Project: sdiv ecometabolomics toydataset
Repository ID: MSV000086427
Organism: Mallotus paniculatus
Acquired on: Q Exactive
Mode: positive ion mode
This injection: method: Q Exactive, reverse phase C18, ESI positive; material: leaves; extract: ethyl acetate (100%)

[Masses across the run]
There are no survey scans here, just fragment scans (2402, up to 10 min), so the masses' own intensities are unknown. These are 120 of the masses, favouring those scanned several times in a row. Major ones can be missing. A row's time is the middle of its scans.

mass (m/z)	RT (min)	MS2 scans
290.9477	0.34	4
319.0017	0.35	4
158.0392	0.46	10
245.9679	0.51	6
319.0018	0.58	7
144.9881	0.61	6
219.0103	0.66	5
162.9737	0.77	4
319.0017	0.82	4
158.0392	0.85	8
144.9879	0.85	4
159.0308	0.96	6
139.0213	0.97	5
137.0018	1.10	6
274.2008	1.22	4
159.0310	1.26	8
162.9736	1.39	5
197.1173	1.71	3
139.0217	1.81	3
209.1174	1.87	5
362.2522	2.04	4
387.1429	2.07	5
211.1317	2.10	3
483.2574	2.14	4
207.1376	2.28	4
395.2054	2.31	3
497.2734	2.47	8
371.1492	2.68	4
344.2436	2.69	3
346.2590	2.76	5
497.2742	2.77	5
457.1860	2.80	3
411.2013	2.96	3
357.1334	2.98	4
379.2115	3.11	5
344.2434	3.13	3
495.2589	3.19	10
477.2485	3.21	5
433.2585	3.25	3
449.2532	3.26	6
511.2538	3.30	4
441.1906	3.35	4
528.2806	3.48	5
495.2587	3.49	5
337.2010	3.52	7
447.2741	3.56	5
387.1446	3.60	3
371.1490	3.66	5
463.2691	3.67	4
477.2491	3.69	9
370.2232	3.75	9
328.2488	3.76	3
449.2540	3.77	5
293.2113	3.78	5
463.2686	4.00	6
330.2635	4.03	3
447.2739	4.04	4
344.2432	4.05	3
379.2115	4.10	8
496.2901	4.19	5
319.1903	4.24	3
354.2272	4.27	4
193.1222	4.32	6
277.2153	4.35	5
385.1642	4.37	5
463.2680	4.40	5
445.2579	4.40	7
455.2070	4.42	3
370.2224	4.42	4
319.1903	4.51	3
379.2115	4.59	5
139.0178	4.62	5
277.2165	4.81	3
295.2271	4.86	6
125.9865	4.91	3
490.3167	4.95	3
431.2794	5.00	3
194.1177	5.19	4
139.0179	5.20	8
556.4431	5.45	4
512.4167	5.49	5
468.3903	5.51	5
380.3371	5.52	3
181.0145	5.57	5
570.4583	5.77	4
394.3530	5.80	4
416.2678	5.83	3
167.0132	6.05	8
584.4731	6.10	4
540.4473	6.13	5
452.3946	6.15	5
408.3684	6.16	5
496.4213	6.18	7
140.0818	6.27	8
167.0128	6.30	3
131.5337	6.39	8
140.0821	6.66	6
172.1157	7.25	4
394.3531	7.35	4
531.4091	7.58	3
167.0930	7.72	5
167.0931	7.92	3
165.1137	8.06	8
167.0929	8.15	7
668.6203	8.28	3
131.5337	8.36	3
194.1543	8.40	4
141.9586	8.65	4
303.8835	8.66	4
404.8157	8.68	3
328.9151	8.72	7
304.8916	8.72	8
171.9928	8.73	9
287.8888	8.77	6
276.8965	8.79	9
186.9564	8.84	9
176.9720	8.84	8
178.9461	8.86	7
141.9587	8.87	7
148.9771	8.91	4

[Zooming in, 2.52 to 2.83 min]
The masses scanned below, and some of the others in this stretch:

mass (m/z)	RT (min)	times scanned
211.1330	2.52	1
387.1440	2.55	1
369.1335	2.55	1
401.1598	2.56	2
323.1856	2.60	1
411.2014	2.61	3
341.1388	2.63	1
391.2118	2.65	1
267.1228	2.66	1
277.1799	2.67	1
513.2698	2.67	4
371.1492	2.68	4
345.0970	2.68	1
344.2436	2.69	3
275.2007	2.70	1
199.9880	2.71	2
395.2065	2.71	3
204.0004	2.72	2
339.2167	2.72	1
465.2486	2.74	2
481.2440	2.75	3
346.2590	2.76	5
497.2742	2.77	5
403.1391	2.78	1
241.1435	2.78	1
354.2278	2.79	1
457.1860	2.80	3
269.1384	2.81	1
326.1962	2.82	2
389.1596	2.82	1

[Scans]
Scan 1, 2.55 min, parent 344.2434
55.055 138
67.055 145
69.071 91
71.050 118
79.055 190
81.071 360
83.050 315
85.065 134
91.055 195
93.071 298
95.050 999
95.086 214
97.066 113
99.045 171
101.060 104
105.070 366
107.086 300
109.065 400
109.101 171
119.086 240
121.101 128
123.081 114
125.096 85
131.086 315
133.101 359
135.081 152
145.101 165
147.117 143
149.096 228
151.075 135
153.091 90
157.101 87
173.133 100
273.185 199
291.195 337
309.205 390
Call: Ion C18H34NO5+, likely [M+NH4]+ of C18H30O5; structure open.
Assigned peaks: 55.055: C4H7+ | 67.055: C5H7+ | 69.071: C5H9+ | 71.050: C4H7O+ | 79.055: C6H7+ | 81.071: C6H9+ | 83.050: C5H7O+ | 85.065: C5H9O+ | 91.055: C7H7+ | 93.071: C7H9+ | 95.050: C6H7O+ | 95.086: C7H11+ | 97.066: C6H9O+ | 99.045: C5H7O2+ | 101.060: C5H9O2+ | 105.070: C8H9+ | 107.086: C8H11+ | 109.065: C7H9O+ | 109.101: C8H13+ | 119.086: C9H11+ | 121.101: C9H13+ | 123.081: C8H11O+ | 125.096: C8H13O+ | 131.086: C10H11+ | 133.101: C10H13+ | 135.081: C9H11O+ | 145.101: C11H13+ | 147.117: C11H15+ | 149.096: C10H13O+ | 151.075: C9H11O2+ | 153.091: C9H13O2+ | 157.101: C12H13+ | 173.133: C13H17+ | 273.185: C18H25O2+ | 291.195: C18H27O3+ loss of 2 H2O + NH3 | 309.205: C18H29O4+ loss of H2O + NH3

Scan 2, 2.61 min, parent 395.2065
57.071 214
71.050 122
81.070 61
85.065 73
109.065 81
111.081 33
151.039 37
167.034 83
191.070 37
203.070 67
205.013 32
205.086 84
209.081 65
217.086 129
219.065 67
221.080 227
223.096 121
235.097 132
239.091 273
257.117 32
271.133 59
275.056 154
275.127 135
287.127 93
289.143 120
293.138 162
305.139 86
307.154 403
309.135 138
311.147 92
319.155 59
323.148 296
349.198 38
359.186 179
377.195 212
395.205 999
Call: Composition C21H31O7+; not identified further.
Assigned peaks: 57.071: C4H9+ | 71.050: C4H7O+ | 81.070: C6H9+ | 85.065: C5H9O+ | 109.065: C7H9O+ | 111.081: C7H11O+ | 151.039: C8H7O3+ | 167.034: C8H7O4+ | 191.070: C11H11O3+ | 203.070: C12H11O3+ | 205.086: C12H13O3+ | 209.081: C11H13O4+ | 217.086: C13H13O3+ | 219.065: C12H11O4+ | 221.080: C12H13O4+ | 223.096: C12H15O4+ | 235.097: C13H15O4+ | 239.091: C12H15O5+ | 275.127: C16H19O4+ | 289.143: C17H21O4+ | 293.138: C16H21O5+ | 305.139: C17H21O5+ loss of C4H10O2 | 307.154: C17H23O5+ loss of C4H8O2 | 309.135: C16H21O6+ loss of C5H10O | 319.155: C18H23O5+ loss of C3H8O2 | 323.148: C17H23O6+ loss of C4H8O | 359.186: C21H27O5+ loss of 2 H2O | 377.195: C21H29O6+ loss of H2O | 395.205: C21H31O7+ precursor

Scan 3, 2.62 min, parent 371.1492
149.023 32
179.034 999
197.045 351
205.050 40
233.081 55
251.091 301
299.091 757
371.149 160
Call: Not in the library, but it fragments like isoxanthohumol (COc1cc(O)c(CC=C(C)C)c2c1C(=O)CC(c1ccc(O)cc1)O2) offset by +15.9949 = +O. 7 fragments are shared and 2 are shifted. Likely C21H22O6, observed as [M+H]+. Probably an extra oxygen (hydroxylated or oxidized form); the site is not known. The scaffold is a hypothesis.
Assigned peaks: 149.023: C8H5O3+ | 179.034: C9H7O4+ | 197.045: C9H9O5+ | 251.091: C13H15O5+ | 299.091: C17H15O5+ loss of C4H8O | 371.149: C21H23O6+ precursor

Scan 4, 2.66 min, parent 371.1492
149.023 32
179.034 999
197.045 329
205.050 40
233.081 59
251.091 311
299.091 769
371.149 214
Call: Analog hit: isoxanthohumol | COc1cc(O)c(CC=C(C)C)c2c1C(=O)CC(c1ccc(O)cc1)O2 | [M+H]+ | delta +15.9949 | +O. (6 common, 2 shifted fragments) Likely C21H22O6, observed as [M+H]+. Most simply an extra oxygen (hydroxylated or oxidized form), position undetermined. The link is tentative.
Assigned peaks: 149.023: C8H5O3+ | 179.034: C9H7O4+ | 197.045: C9H9O5+ | 251.091: C13H15O5+ | 299.091: C17H15O5+ loss of C4H8O | 371.149: C21H23O6+ precursor

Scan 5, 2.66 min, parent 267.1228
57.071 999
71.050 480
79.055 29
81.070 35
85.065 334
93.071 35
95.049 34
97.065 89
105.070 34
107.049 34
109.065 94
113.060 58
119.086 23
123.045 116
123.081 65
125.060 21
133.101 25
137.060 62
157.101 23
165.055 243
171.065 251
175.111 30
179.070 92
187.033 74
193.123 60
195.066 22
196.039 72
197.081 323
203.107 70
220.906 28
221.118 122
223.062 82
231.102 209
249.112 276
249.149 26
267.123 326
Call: Composition C14H19O5+; not identified further.
Assigned peaks: 57.071: C4H9+ | 71.050: C4H7O+ | 85.065: C5H9O+ | 97.065: C6H9O+ | 109.065: C7H9O+ | 113.060: C6H9O2+ | 123.045: C7H7O2+ | 123.081: C8H11O+ | 137.060: C8H9O2+ | 165.055: C9H9O3+ | 171.065: C8H11O4+ loss of C6H8O | 179.070: C10H11O3+ loss of C4H8O2 | 193.123: C12H17O2+ loss of C2H2O3 | 197.081: C10H13O4+ loss of C4H6O | 203.107: C13H15O2+ loss of CH2O2 + H2O | 221.118: C13H17O3+ loss of CH2O2 | 231.102: C14H15O3+ loss of 2 H2O | 249.112: C14H17O4+ loss of H2O | 267.123: C14H19O5+ precursor

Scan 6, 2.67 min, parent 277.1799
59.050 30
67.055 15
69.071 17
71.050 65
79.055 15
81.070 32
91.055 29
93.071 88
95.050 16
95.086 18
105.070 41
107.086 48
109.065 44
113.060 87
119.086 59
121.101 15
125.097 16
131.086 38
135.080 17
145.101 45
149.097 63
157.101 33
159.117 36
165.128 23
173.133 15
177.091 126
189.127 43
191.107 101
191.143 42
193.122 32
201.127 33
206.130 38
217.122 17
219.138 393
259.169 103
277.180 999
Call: Composition C17H25O3+; not identified further.
Assigned peaks: 59.050: C3H7O+ | 69.071: C5H9+ | 71.050: C4H7O+ | 81.070: C6H9+ | 91.055: C7H7+ | 93.071: C7H9+ | 95.050: C6H7O+ | 95.086: C7H11+ | 105.070: C8H9+ | 107.086: C8H11+ | 109.065: C7H9O+ | 113.060: C6H9O2+ | 119.086: C9H11+ | 125.097: C8H13O+ | 131.086: C10H11+ | 135.080: C9H11O+ | 145.101: C11H13+ | 149.097: C10H13O+ | 157.101: C12H13+ | 159.117: C12H15+ | 165.128: C11H17O+ | 177.091: C11H13O2+ | 189.127: C13H17O+ loss of C4H8O2 | 191.107: C12H15O2+ loss of C5H10O | 191.143: C13H19O+ loss of C4H6O2 | 193.122: C12H17O2+ loss of C5H8O | 201.127: C14H17O+ loss of C3H8O2 | 217.122: C14H17O2+ loss of C3H8O | 219.138: C14H19O2+ loss of C3H6O | 259.169: C17H23O2+ loss of H2O | 277.180: C17H25O3+ precursor

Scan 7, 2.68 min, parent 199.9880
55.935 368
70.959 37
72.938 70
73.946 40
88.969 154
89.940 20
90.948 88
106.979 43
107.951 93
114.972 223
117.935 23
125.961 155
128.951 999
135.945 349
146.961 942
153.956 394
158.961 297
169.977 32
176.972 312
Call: Reads as inorganic or metal-containing ion.

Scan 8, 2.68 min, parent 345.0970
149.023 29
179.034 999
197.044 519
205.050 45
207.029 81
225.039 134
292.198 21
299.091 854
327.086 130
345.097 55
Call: Composition C18H17O7+; not identified further. Likely class: Flavonoids.
Assigned peaks: 179.034: C9H7O4+ | 197.044: C9H9O5+ | 205.050: C11H9O4+ | 207.029: C10H7O5+ | 225.039: C10H9O6+ | 299.091: C17H15O5+ loss of CH2O2 | 327.086: C18H15O6+ loss of H2O | 345.097: C18H17O7+ precursor

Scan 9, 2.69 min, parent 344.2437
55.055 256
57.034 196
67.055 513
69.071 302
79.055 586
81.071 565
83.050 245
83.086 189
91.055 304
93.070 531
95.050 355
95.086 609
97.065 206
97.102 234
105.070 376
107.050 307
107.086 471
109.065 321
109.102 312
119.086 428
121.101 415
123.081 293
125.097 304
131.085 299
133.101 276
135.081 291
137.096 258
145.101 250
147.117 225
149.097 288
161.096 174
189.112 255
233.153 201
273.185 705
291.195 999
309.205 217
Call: Tentatively the lipid FA 18:3;O3 (C18H30O5, [M+NH4]+).
Assigned peaks: 55.055: C4H7+ | 57.034: C3H5O+ | 67.055: C5H7+ | 69.071: C5H9+ | 79.055: C6H7+ | 81.071: C6H9+ | 83.050: C5H7O+ | 83.086: C6H11+ | 91.055: C7H7+ | 93.070: C7H9+ | 95.050: C6H7O+ | 95.086: C7H11+ | 97.065: C6H9O+ | 97.102: C7H13+ | 105.070: C8H9+ | 107.050: C7H7O+ | 107.086: C8H11+ | 109.065: C7H9O+ | 109.102: C8H13+ | 119.086: C9H11+ | 121.101: C9H13+ | 123.081: C8H11O+ | 125.097: C8H13O+ | 131.085: C10H11+ | 133.101: C10H13+ | 135.081: C9H11O+ | 137.096: C9H13O+ | 145.101: C11H13+ | 147.117: C11H15+ | 149.097: C10H13O+ | 161.096: C11H13O+ | 189.112: C9H17O4+ | 233.153: C15H21O2+ | 273.185: C18H25O2+ | 291.195: C18H27O3+ loss of 2 H2O + NH3 | 309.205: C18H29O4+ loss of H2O + NH3

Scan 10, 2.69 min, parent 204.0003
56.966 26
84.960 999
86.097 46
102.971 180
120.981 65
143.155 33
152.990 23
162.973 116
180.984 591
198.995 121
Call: Reads as inorganic or metal-containing ion.

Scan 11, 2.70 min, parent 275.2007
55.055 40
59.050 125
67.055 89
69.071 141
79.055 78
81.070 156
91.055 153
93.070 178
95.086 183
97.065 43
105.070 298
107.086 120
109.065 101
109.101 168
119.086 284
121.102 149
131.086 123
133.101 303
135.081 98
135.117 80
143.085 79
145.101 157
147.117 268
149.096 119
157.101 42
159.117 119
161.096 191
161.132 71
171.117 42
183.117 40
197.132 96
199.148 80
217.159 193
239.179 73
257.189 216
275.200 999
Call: Composition C18H27O2+; not identified further. Likely class: Fatty Acyls.
Assigned peaks: 55.055: C4H7+ | 59.050: C3H7O+ | 67.055: C5H7+ | 69.071: C5H9+ | 79.055: C6H7+ | 81.070: C6H9+ | 91.055: C7H7+ | 93.070: C7H9+ | 95.086: C7H11+ | 97.065: C6H9O+ | 105.070: C8H9+ | 107.086: C8H11+ | 109.065: C7H9O+ | 109.101: C8H13+ | 119.086: C9H11+ | 121.102: C9H13+ | 131.086: C10H11+ | 133.101: C10H13+ | 135.081: C9H11O+ | 135.117: C10H15+ | 143.085: C11H11+ | 145.101: C11H13+ | 147.117: C11H15+ | 149.096: C10H13O+ | 157.101: C12H13+ | 159.117: C12H15+ | 161.096: C11H13O+ | 161.132: C12H17+ | 171.117: C13H15+ | 197.132: C15H17+ | 199.148: C15H19+ loss of C3H8O2 | 217.159: C15H21O+ loss of C3H6O | 239.179: C18H23+ loss of 2 H2O | 257.189: C18H25O+ loss of H2O | 275.200: C18H27O2+ precursor

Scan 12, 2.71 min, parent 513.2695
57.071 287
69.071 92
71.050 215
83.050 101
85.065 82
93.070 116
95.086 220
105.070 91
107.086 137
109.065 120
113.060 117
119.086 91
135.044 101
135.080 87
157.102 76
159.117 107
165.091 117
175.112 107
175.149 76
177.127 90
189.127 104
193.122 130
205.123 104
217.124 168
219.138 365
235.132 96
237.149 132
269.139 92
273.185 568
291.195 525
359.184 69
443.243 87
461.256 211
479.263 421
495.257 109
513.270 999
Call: Ion formula probably C26H41O10+.
Assigned peaks: 57.071: C4H9+ | 69.071: C5H9+ | 71.050: C4H7O+ | 83.050: C5H7O+ | 85.065: C5H9O+ | 93.070: C7H9+ | 95.086: C7H11+ | 105.070: C8H9+ | 107.086: C8H11+ | 109.065: C7H9O+ | 113.060: C6H9O2+ | 119.086: C9H11+ | 135.044: C8H7O2+ | 135.080: C9H11O+ | 157.102: C12H13+ | 159.117: C12H15+ | 165.091: C10H13O2+ | 175.112: C12H15O+ | 175.149: C13H19+ | 177.127: C12H17O+ | 189.127: C13H17O+ | 193.122: C12H17O2+ | 205.123: C13H17O2+ | 217.124: C14H17O2+ | 219.138: C14H19O2+ | 235.132: C14H19O3+ | 237.149: C14H21O3+ | 269.139: C14H21O5+ | 273.185: C18H25O2+ | 291.195: C18H27O3+ | 513.270: C26H41O10+ precursor

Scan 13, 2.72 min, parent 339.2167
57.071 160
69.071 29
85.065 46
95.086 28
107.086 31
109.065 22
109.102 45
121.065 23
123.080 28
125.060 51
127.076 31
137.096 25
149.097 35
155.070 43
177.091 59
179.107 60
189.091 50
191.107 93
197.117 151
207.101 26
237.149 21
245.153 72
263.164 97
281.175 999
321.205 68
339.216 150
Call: Composition C19H31O5+; not identified further.
Assigned peaks: 57.071: C4H9+ | 85.065: C5H9O+ | 109.102: C8H13+ | 125.060: C7H9O2+ | 155.070: C8H11O3+ | 177.091: C11H13O2+ | 179.107: C11H15O2+ | 191.107: C12H15O2+ | 197.117: C11H17O3+ | 245.153: C16H21O2+ | 263.164: C16H23O3+ loss of C3H8O2 | 281.175: C16H25O4+ loss of C3H6O | 321.205: C19H29O4+ loss of H2O | 339.216: C19H31O5+ precursor

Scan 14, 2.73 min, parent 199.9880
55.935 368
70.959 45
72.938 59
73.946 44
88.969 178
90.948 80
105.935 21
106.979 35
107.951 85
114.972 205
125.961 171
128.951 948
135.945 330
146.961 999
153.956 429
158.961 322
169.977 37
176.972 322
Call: Reads as inorganic or metal-containing ion.

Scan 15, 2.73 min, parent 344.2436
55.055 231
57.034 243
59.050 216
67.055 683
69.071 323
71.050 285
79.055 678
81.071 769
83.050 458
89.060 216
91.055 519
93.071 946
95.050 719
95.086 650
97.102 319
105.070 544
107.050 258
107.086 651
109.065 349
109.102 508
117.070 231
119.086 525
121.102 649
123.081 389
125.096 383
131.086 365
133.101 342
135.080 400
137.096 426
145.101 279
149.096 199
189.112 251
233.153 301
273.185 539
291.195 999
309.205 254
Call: Tentatively the lipid FA 18:3;O3 (C18H30O5, [M+NH4]+).
Assigned peaks: 55.055: C4H7+ | 57.034: C3H5O+ | 59.050: C3H7O+ | 67.055: C5H7+ | 69.071: C5H9+ | 71.050: C4H7O+ | 79.055: C6H7+ | 81.071: C6H9+ | 83.050: C5H7O+ | 91.055: C7H7+ | 93.071: C7H9+ | 95.050: C6H7O+ | 95.086: C7H11+ | 97.102: C7H13+ | 105.070: C8H9+ | 107.050: C7H7O+ | 107.086: C8H11+ | 109.065: C7H9O+ | 109.102: C8H13+ | 117.070: C9H9+ | 119.086: C9H11+ | 121.102: C9H13+ | 123.081: C8H11O+ | 125.096: C8H13O+ | 131.086: C10H11+ | 133.101: C10H13+ | 135.080: C9H11O+ | 137.096: C9H13O+ | 145.101: C11H13+ | 149.096: C10H13O+ | 189.112: C9H17O4+ | 233.153: C15H21O2+ | 273.185: C18H25O2+ | 291.195: C18H27O3+ loss of 2 H2O + NH3 | 309.205: C18H29O4+ loss of H2O + NH3

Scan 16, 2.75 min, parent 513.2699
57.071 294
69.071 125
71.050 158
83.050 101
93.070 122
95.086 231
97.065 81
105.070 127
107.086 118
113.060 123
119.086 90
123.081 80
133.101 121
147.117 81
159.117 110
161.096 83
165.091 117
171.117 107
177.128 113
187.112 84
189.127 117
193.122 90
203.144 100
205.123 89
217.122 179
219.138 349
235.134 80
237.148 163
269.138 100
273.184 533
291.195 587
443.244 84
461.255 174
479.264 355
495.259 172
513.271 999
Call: Ion formula probably C26H41O10+.
Assigned peaks: 57.071: C4H9+ | 69.071: C5H9+ | 71.050: C4H7O+ | 83.050: C5H7O+ | 93.070: C7H9+ | 95.086: C7H11+ | 97.065: C6H9O+ | 105.070: C8H9+ | 107.086: C8H11+ | 113.060: C6H9O2+ | 119.086: C9H11+ | 123.081: C8H11O+ | 133.101: C10H13+ | 147.117: C11H15+ | 159.117: C12H15+ | 161.096: C11H13O+ | 165.091: C10H13O2+ | 171.117: C13H15+ | 177.128: C12H17O+ | 187.112: C13H15O+ | 189.127: C13H17O+ | 193.122: C12H17O2+ | 203.144: C14H19O+ | 205.123: C13H17O2+ | 217.122: C14H17O2+ | 219.138: C14H19O2+ | 235.134: C14H19O3+ | 269.138: C14H21O5+ | 273.184: C18H25O2+ | 291.195: C18H27O3+ | 495.259: C26H39O9+ loss of H2O | 513.271: C26H41O10+ precursor

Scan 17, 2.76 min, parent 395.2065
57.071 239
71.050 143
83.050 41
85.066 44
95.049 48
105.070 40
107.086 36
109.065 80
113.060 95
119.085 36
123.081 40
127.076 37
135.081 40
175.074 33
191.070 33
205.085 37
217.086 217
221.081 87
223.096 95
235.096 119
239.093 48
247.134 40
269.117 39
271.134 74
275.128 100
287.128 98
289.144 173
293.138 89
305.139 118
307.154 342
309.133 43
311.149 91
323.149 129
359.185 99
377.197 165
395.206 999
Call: Composition C21H31O7+; not identified further.
Assigned peaks: 57.071: C4H9+ | 71.050: C4H7O+ | 83.050: C5H7O+ | 85.066: C5H9O+ | 95.049: C6H7O+ | 105.070: C8H9+ | 107.086: C8H11+ | 109.065: C7H9O+ | 113.060: C6H9O2+ | 119.085: C9H11+ | 123.081: C8H11O+ | 127.076: C7H11O2+ | 135.081: C9H11O+ | 191.070: C11H11O3+ | 217.086: C13H13O3+ | 221.081: C12H13O4+ | 223.096: C12H15O4+ | 235.096: C13H15O4+ | 239.093: C12H15O5+ | 247.134: C15H19O3+ | 275.128: C16H19O4+ | 289.144: C17H21O4+ | 293.138: C16H21O5+ | 305.139: C17H21O5+ loss of C4H10O2 | 307.154: C17H23O5+ loss of C4H8O2 | 309.133: C16H21O6+ loss of C5H10O | 311.149: C16H23O6+ loss of C5H8O | 323.149: C17H23O6+ loss of C4H8O | 359.185: C21H27O5+ loss of 2 H2O | 377.197: C21H29O6+ loss of H2O | 395.206: C21H31O7+ precursor

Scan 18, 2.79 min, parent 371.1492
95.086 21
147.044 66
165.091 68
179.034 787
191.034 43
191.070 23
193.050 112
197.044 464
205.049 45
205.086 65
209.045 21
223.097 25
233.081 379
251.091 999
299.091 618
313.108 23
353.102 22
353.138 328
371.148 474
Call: Composition C21H23O6+; not identified further.
Assigned peaks: 147.044: C9H7O2+ | 165.091: C10H13O2+ | 179.034: C9H7O4+ | 191.034: C10H7O4+ | 193.050: C10H9O4+ | 197.044: C9H9O5+ | 205.049: C11H9O4+ | 205.086: C12H13O3+ | 233.081: C13H13O4+ | 251.091: C13H15O5+ | 299.091: C17H15O5+ loss of C4H8O | 353.138: C21H21O5+ loss of H2O | 371.148: C21H23O6+ precursor

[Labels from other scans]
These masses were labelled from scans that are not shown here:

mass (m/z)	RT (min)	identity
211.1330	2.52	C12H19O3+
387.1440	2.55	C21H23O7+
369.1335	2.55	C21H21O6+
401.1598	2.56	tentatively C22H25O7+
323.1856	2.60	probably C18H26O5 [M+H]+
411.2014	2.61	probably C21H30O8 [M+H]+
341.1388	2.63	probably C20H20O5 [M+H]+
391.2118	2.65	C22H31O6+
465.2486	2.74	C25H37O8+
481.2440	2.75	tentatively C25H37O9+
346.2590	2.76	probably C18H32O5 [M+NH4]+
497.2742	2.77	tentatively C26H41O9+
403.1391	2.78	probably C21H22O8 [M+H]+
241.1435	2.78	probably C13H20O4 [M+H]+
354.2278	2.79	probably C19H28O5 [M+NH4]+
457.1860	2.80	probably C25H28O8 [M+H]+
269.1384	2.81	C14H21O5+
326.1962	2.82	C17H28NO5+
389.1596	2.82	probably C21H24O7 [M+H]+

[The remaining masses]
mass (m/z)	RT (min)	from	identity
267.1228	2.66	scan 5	C14H19O5+
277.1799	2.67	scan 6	C17H25O3+
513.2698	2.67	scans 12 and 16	tentatively C26H41O10+
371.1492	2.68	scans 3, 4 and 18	probably C21H22O6 [M+H]+
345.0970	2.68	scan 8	C18H17O7+
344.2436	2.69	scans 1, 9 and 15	tentatively FA 18:3;O3, C18H30O5 [M+NH4]+
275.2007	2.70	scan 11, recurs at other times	C18H27O2+ (perhaps background, or a peak's tail)
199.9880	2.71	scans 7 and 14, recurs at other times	probably an inorganic or metal-containing ion (perhaps background, or a peak's tail)
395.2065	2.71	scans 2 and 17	C21H31O7+
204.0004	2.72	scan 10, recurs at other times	probably an inorganic or metal-containing ion (perhaps background, or a peak's tail)
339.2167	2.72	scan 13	C19H31O5+